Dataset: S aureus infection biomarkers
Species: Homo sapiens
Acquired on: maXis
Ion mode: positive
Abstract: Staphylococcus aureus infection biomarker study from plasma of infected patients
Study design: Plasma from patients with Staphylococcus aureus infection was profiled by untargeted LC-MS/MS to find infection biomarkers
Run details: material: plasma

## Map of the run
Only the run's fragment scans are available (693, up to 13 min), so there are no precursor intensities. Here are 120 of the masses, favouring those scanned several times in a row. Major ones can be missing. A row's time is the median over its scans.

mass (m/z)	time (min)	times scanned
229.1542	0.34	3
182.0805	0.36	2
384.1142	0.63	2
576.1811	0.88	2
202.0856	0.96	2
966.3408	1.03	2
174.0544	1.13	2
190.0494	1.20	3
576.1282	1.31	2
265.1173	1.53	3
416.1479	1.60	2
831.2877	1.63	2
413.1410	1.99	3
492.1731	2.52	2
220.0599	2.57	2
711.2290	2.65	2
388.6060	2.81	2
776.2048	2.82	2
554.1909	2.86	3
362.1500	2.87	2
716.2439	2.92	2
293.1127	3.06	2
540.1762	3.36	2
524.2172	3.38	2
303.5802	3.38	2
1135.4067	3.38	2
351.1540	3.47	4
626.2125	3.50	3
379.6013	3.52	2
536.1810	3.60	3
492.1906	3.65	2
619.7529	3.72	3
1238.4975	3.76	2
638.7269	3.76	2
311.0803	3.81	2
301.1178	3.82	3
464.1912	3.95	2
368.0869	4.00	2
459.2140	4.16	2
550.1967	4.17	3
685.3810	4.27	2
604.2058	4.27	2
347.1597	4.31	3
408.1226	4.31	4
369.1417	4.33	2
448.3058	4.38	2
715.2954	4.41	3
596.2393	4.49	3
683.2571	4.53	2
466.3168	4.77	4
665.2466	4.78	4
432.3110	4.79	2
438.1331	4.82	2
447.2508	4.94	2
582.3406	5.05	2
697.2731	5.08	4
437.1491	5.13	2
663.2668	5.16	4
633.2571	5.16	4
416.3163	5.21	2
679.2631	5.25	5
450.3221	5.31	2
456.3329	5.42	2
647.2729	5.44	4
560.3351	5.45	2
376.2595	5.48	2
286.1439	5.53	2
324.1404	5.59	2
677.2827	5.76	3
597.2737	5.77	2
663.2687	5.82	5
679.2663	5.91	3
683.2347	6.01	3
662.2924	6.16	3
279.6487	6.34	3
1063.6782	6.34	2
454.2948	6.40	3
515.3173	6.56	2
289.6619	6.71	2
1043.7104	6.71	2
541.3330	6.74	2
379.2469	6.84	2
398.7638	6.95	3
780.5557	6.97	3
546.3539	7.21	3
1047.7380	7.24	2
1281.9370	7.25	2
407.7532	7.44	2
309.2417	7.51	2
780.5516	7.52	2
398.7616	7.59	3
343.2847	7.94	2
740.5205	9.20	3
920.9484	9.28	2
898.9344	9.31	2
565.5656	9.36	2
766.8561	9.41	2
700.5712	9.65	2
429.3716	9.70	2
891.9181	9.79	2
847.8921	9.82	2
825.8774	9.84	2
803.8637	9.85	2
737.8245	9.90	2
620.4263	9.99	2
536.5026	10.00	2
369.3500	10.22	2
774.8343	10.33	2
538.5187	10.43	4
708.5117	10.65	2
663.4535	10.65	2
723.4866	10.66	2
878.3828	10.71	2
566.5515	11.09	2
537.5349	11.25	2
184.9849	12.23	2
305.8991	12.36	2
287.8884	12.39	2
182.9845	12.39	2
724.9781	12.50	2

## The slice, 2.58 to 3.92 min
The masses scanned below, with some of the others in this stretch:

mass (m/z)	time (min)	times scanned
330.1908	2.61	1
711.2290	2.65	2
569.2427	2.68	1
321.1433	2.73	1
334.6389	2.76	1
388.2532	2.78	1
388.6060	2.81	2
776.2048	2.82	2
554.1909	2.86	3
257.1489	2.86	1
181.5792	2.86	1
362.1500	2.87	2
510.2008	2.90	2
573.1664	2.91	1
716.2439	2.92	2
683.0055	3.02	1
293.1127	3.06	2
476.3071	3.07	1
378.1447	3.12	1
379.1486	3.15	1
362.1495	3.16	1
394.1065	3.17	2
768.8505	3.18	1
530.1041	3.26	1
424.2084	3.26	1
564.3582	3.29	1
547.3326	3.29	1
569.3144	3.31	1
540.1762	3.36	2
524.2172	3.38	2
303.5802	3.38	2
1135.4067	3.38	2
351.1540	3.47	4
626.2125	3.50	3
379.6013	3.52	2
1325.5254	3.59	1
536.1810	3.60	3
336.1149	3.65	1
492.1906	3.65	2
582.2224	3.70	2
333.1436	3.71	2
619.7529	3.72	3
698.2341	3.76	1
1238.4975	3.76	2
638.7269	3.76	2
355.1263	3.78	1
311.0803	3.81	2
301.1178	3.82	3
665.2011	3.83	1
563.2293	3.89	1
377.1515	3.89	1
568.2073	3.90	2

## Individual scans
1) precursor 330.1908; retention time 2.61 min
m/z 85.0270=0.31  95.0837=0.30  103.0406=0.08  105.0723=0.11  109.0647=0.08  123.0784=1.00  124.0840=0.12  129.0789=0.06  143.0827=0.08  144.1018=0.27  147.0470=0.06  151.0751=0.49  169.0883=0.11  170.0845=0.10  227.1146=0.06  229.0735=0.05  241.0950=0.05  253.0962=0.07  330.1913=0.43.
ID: C16H28NO6+; most likely C16H27NO6 as [M+H]+. No structure assigned. Estimated probability 0.94. Likely class: Fatty Acyls.
Fragment ions: 330.1913 C16H28NO6+ precursor; 151.0751 C9H11O2+; 144.1018 C7H14NO2+; 123.0784 C8H11O+; 109.0647 C7H9O+; 95.0837 C7H11+; 85.0270 C4H5O2+

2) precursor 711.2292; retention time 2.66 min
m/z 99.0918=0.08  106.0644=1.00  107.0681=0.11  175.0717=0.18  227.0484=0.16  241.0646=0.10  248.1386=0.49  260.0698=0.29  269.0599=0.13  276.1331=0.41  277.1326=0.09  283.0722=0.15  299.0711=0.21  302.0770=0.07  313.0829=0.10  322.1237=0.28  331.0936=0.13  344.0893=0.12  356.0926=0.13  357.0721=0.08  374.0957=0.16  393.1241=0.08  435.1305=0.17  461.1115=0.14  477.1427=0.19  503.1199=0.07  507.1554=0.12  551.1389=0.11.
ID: By mass alone: 99.0918 C5H11N2+.

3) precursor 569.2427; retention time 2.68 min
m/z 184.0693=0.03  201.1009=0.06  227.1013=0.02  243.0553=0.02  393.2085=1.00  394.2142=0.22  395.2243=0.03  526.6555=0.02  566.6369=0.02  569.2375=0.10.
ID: C22H42NaO15+; most likely C22H42O15 as [M+Na]+. No structure assigned. Estimated probability 0.82.
Fragment ions: 569.2375 C22H42NaO15+ precursor; 393.2085 C16H34NaO9+
Possible structures for C22H42O15 [M+Na]+ (probability): O=C(O)C1OC(OCCOCCOCCOCCOCCOCCOCCOCCO)C(O)C(O)C1O (in silico) (0.15); not listed (0.85)

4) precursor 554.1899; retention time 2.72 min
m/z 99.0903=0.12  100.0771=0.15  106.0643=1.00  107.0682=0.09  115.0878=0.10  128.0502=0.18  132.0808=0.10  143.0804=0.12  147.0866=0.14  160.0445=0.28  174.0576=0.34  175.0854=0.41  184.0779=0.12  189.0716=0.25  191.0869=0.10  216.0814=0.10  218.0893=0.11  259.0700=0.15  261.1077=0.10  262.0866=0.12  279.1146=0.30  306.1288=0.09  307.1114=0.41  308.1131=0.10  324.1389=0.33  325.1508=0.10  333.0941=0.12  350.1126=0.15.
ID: By mass alone: 115.0878 C5H11N2O+, 100.0771 C5H10NO+, 99.0903 C5H11N2+.

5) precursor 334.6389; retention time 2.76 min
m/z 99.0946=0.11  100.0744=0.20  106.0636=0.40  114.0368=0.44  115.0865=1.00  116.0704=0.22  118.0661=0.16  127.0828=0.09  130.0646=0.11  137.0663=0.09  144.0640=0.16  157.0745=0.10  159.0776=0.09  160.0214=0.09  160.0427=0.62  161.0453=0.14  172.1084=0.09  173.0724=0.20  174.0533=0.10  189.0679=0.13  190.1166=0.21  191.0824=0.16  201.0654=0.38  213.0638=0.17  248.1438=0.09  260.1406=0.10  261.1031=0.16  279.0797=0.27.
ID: By mass alone: 116.0704 C5H10NO2+, 115.0865 C5H11N2O+.

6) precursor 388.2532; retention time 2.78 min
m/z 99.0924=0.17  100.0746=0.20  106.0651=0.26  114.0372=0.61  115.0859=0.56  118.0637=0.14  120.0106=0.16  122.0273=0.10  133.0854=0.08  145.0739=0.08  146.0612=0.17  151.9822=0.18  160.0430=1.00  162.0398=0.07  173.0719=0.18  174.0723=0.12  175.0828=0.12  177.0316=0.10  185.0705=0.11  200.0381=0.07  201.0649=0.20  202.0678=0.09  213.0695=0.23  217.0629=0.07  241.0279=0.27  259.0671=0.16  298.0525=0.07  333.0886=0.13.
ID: Composition C16H38NO9+; not identified further. A better scan would help confirm this. Much of the strong signal is not assigned to this ion.

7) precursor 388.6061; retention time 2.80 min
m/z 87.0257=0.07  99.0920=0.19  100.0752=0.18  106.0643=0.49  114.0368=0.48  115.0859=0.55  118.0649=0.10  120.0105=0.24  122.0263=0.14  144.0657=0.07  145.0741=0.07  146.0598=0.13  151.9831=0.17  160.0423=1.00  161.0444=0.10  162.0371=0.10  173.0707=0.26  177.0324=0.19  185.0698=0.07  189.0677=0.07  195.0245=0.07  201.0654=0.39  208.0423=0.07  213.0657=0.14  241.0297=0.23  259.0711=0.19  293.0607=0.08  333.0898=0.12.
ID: By mass alone: 115.0859 C5H11N2O+, 99.0920 C5H11N2+.

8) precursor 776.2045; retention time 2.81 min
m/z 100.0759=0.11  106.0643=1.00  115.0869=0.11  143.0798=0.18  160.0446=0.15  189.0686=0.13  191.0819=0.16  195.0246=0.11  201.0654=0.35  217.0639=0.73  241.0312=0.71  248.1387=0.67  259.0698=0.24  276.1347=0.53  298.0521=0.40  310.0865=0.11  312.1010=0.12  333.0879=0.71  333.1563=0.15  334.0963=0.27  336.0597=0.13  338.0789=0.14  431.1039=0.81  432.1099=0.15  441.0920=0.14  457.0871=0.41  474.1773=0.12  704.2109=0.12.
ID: By mass alone: 115.0869 C5H11N2O+.

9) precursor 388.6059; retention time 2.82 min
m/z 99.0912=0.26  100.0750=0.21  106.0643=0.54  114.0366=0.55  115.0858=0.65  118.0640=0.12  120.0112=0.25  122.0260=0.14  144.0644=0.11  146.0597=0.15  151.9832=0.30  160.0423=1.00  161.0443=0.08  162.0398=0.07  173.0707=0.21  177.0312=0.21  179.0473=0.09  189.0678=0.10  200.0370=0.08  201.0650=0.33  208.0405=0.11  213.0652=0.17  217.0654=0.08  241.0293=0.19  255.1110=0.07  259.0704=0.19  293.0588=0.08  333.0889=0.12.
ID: By mass alone: 115.0858 C5H11N2O+, 99.0912 C5H11N2+.

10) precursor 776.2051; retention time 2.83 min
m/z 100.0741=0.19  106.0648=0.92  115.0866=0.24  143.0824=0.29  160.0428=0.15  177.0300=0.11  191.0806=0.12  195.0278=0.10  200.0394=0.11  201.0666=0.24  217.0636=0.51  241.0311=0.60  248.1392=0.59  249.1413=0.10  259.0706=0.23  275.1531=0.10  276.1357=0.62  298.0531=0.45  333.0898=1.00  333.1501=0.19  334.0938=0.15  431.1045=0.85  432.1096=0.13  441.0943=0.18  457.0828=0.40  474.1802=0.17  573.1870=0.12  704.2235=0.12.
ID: By mass alone: 115.0866 C5H11N2O+.

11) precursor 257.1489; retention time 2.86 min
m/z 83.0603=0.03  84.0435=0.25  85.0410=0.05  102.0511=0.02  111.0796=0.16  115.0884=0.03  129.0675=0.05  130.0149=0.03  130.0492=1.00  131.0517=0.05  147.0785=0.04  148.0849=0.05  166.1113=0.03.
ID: C12H21N2O4+; most likely C12H20N2O4 as [M+H]+. No structure assigned. Estimated probability 0.70. Likely class: Carboxylic acids and derivatives.
Fragment ions: 147.0785 C10H11O+; 130.0492 C5H8NO3+; 111.0796 C7H11O+; 85.0410 C3H5N2O+; 84.0435 C4H6NO+
Possible structures for C12H20N2O4 [M+H]+ (probability): N(2)-[(2E)-3-methylhex-2-enoyl]-glutamine, CCCC(C)=CC(=O)NC(CCC(N)=O)C(=O)O (0.17); 5-amino-2-(hept-2-enoylamino)-5-oxopentanoic acid, CCCCC=CC(=O)NC(CCC(N)=O)C(=O)O (in silico) (0.06); not listed (0.77)

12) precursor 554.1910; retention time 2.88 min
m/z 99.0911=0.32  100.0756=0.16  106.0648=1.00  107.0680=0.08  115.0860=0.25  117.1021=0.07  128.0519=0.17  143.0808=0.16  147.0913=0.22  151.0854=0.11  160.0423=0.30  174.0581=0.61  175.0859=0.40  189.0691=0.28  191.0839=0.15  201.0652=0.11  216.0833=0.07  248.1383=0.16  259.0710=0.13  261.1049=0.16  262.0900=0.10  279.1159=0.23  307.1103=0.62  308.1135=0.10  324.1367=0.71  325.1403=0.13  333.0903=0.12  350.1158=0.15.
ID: By mass alone: 117.1021 C5H13N2O+, 115.0860 C5H11N2O+, 99.0911 C5H11N2+.

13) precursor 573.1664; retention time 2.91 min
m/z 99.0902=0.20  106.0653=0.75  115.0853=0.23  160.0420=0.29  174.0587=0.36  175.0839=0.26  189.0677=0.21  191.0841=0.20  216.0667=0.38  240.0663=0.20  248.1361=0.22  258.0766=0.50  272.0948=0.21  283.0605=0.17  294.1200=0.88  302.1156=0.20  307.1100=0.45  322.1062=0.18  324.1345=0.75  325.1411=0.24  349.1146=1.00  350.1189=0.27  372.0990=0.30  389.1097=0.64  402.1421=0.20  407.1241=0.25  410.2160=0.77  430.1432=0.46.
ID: By mass alone: 115.0853 C5H11N2O+, 106.0653 C7H8N+, 99.0902 C5H11N2+.

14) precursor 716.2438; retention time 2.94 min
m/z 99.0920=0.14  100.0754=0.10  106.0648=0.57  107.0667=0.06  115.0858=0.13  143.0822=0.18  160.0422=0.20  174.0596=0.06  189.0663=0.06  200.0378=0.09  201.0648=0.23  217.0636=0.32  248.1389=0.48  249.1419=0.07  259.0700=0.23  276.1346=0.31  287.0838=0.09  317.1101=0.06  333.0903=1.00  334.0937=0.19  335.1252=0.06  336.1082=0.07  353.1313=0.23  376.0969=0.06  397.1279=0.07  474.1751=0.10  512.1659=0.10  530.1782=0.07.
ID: By mass alone: 115.0858 C5H11N2O+, 99.0920 C5H11N2+.

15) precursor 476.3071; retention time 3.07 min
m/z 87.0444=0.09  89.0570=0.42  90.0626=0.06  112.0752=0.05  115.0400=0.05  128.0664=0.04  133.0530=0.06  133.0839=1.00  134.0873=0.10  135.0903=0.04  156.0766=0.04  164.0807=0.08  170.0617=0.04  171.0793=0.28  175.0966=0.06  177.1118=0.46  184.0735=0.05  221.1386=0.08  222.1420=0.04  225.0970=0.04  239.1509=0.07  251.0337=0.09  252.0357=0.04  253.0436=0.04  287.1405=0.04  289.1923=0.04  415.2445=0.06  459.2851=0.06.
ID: Likely decaethylene glycol, OCCOCCOCCOCCOCCOCCOCCOCCOCCOCCO (C20H42O11, [M+NH4]+). Estimated probability 0.85. Likely class: Organooxygen compounds.
Fragment ions: 225.0970 C8H17O7+; 221.1386 C10H21O5+; 177.1118 C8H17O4+; 175.0966 C8H15O4+; 171.0793 C12H11O+; 170.0617 C11H8NO+; 133.0839 C6H13O3+; 115.0400 C5H7O3+; 87.0444 C4H7O2+
Possible structures for C20H42O11 [M+NH4]+ (probability): decaethylene glycol, OCCOCCOCCOCCOCCOCCOCCOCCOCCOCCO (0.85); not listed (0.15)

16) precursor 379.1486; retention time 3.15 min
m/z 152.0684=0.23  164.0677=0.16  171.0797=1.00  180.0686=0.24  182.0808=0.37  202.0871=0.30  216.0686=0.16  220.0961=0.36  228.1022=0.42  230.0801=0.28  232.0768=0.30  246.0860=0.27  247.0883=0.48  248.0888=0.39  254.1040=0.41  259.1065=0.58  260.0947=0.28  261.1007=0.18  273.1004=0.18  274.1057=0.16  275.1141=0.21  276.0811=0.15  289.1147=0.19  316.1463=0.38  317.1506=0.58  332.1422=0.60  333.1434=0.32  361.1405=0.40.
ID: [M+H]+ of C18H20FN3O5; best candidate, uncertain: Levofloxacin N-oxide, CC1COc2c(N3CC[N+](C)([O-])CC3)c(F)cc3c(=O)c(C(=O)O)cn1c23. What was isolated is the M+1 isotope of that ion. Estimated probability 0.55.

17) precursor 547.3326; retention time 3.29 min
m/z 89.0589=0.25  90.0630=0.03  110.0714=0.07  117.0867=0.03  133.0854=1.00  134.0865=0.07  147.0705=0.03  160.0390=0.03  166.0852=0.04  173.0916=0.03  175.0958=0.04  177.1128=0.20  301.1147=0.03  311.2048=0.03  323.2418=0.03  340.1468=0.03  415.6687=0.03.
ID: Likely dodecaethylene glycol, OCCOCCOCCOCCOCCOCCOCCOCCOCCOCCOCCOCCO (C24H50O13, [M+H]+). Estimated probability 0.74. Likely class: Organooxygen compounds.
Fragment ions: 177.1128 C8H17O4+; 133.0854 C6H13O3+; 89.0589 C4H9O2+
Possible structures for C24H50O13 [M+H]+ (probability): dodecaethylene glycol, OCCOCCOCCOCCOCCOCCOCCOCCOCCOCCOCCOCCO (0.74); not listed (0.26)

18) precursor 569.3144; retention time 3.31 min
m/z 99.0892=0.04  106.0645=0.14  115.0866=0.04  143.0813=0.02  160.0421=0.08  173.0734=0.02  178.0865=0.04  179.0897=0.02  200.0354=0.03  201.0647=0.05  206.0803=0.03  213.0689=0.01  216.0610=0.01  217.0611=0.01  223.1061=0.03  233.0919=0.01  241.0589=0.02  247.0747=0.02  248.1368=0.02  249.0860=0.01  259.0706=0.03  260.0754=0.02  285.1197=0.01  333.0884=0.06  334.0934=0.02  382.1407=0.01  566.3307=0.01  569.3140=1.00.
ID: Elutes with scan 17, and the two masses fit one molecule, C24H50O13, as [M+H]+ there and [M+Na]+ here. The ion is then C24H50NaO13+.

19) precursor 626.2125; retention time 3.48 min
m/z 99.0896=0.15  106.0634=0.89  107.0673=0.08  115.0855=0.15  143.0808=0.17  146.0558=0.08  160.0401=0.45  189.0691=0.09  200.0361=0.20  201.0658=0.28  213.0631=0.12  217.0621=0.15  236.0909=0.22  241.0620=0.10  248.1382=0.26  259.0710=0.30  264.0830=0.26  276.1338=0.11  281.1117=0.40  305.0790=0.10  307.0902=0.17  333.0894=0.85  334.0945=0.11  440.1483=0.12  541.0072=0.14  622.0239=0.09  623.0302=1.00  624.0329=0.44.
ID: By mass alone: 115.0855 C5H11N2O+.

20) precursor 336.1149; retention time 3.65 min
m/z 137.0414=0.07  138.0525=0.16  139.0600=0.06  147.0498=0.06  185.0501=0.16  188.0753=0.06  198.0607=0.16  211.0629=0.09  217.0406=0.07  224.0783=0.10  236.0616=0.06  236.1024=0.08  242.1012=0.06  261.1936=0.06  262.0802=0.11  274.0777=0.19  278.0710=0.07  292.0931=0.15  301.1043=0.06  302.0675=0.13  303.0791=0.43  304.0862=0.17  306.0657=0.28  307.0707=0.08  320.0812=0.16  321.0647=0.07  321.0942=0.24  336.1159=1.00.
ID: Tentative composition C19H15FN3O2+. Estimated probability 0.56.
Fragment ions: 336.1159 C19H15FN3O2+ precursor; 320.0812 C18H11FN3O2+ loss of CH4; 306.0657 C17H9FN3O2+ loss of C2H6; 304.0862 C18H11FN3O+ loss of CH4O; 278.0710 C16H9FN3O+ loss of C3H6O; 274.0777 C17H9FN3+ loss of C2H6O2; 236.0616 C14H7FN3+; 185.0501 C11H6FN2+
Possible structures for C19H14FN3O2 [M+H]+ (probability): COc1cc(-c2cc(-c3ccc(F)cc3)nc(N)c2C#N)ccc1O (0.34); COc1cccnc1-c1cc(-c2ccc(F)cc2)c(C#N)c(OC)n1 (0.03); not listed (0.63)

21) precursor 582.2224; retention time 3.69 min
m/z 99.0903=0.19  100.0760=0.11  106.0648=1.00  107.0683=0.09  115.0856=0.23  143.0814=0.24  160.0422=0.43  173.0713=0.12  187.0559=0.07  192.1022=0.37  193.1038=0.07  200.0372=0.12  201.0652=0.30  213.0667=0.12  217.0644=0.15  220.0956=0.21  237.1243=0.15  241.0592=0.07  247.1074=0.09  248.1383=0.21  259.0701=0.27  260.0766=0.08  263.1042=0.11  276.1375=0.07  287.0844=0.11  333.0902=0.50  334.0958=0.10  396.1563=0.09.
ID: C25H36N5O9S+; most likely C25H35N5O9S as [M+H]+. No structure assigned. Estimated probability 0.75.
Fragment ions: 248.1383 C13H18N3O2+; 247.1074 C13H15N2O3+; 220.0956 C12H14NO3+; 200.0372 C8H10NO3S+; 192.1022 C11H14NO2+; 173.0713 C10H9N2O+; 160.0422 C6H10NO2S+; 143.0814 C6H11N2O2+; 115.0856 C5H11N2O+; 106.0648 C7H8N+; 100.0760 C5H10NO+; 99.0903 C5H11N2+
Possible structures for C25H35N5O9S [M+H]+ (probability): CCOC(=O)C(NC(=O)C(NC(=O)NCCN(CC)C(=O)C(=O)O)c1ccccc1)C1NC(C(=O)O)C(C)(C)S1 (in silico) (0.15); not listed (0.85)

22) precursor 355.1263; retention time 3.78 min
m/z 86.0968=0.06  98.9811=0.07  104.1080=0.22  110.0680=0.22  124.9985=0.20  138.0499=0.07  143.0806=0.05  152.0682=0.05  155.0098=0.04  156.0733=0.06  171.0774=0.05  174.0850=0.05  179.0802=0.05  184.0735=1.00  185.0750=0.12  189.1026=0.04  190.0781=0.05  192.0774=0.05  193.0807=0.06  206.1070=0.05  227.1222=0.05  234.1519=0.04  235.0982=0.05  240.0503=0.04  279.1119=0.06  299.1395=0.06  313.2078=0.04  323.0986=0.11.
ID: Neutral losses: CH4O to 323.0986. By mass alone: 174.0850 C6H12N3O3+, 104.1080 C5H14NO+, 86.0968 C5H12N+. Often a marker: 104.1080 (choline); isomers are possible.

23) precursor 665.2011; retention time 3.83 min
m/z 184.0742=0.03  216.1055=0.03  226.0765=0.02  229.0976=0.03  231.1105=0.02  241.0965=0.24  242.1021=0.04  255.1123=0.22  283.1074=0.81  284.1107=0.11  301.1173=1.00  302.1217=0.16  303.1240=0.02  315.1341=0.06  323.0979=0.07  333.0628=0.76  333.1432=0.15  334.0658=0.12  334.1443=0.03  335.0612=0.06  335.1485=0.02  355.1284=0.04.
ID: Tentative formulas, best first: C26H37N2O18+ 0.13.

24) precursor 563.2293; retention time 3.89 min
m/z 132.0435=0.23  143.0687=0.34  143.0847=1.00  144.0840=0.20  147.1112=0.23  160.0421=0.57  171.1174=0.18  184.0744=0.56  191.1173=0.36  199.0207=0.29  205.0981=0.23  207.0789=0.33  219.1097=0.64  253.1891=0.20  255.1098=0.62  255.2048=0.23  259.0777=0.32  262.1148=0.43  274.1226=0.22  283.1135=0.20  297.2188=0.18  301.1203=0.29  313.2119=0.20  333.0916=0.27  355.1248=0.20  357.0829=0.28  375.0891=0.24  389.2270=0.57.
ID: By mass alone: 147.1112 C6H15N2O2+.

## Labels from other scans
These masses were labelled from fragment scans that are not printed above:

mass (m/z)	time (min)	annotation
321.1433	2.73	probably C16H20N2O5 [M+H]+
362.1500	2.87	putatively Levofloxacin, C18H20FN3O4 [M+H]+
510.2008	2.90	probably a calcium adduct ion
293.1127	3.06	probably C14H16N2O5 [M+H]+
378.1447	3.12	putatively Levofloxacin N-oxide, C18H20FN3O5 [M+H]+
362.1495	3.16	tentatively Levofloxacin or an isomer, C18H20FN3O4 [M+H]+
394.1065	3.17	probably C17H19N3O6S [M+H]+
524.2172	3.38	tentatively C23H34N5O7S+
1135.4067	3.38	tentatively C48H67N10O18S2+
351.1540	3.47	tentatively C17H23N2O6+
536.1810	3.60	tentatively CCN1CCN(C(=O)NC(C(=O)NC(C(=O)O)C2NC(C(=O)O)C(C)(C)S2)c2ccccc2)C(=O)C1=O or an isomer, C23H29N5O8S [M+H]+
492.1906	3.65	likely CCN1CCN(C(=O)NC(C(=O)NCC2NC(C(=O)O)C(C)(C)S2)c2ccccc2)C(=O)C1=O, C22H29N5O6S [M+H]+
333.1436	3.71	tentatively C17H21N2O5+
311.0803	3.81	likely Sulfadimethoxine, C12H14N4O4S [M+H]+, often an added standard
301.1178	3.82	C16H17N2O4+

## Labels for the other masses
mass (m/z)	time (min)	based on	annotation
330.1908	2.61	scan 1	probably C16H27NO6 [M+H]+
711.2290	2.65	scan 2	unknown
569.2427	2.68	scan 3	probably C22H42O15 [M+Na]+
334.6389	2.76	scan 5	unknown
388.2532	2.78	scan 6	probably C16H38NO9+ (the spectrum may be mixed), in a PEG-type series, so probably a contaminant
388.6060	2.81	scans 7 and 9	unknown
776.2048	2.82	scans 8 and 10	unknown
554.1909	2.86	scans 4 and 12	unknown
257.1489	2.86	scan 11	probably C12H20N2O4 [M+H]+
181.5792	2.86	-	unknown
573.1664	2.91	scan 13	unknown
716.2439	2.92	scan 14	unknown
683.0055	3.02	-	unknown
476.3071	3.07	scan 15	likely decaethylene glycol, C20H42O11 [M+NH4]+, usually a lab contaminant
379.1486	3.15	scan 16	perhaps an isotope peak of C18H21FN3O5+
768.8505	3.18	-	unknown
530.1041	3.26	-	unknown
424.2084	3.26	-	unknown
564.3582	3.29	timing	probably [M+NH4]+ of the molecule that gives 547.3326 (likely dodecaethylene glycol), usually a lab contaminant
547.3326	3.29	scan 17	likely dodecaethylene glycol, C24H50O13 [M+H]+, usually a lab contaminant
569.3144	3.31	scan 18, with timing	probably [M+Na]+ of the molecule that gives 547.3326 (likely dodecaethylene glycol), usually a lab contaminant
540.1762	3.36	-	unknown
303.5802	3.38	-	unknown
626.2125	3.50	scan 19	unknown
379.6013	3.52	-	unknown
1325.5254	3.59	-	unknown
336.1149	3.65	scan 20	tentatively C19H15FN3O2+
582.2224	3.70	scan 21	probably C25H35N5O9S [M+H]+
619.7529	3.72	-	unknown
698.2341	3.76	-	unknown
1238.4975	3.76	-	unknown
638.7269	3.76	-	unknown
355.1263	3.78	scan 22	unknown
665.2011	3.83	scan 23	unknown
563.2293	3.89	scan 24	unknown
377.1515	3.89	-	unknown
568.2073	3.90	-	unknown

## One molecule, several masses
- At 3.29 min, 3 masses probably come from one molecule, likely dodecaethylene glycol (C24H50O13), usually a lab contaminant: 547.3326 [M+H]+, 569.3144 [M+Na]+ and 564.3582 [M+NH4]+.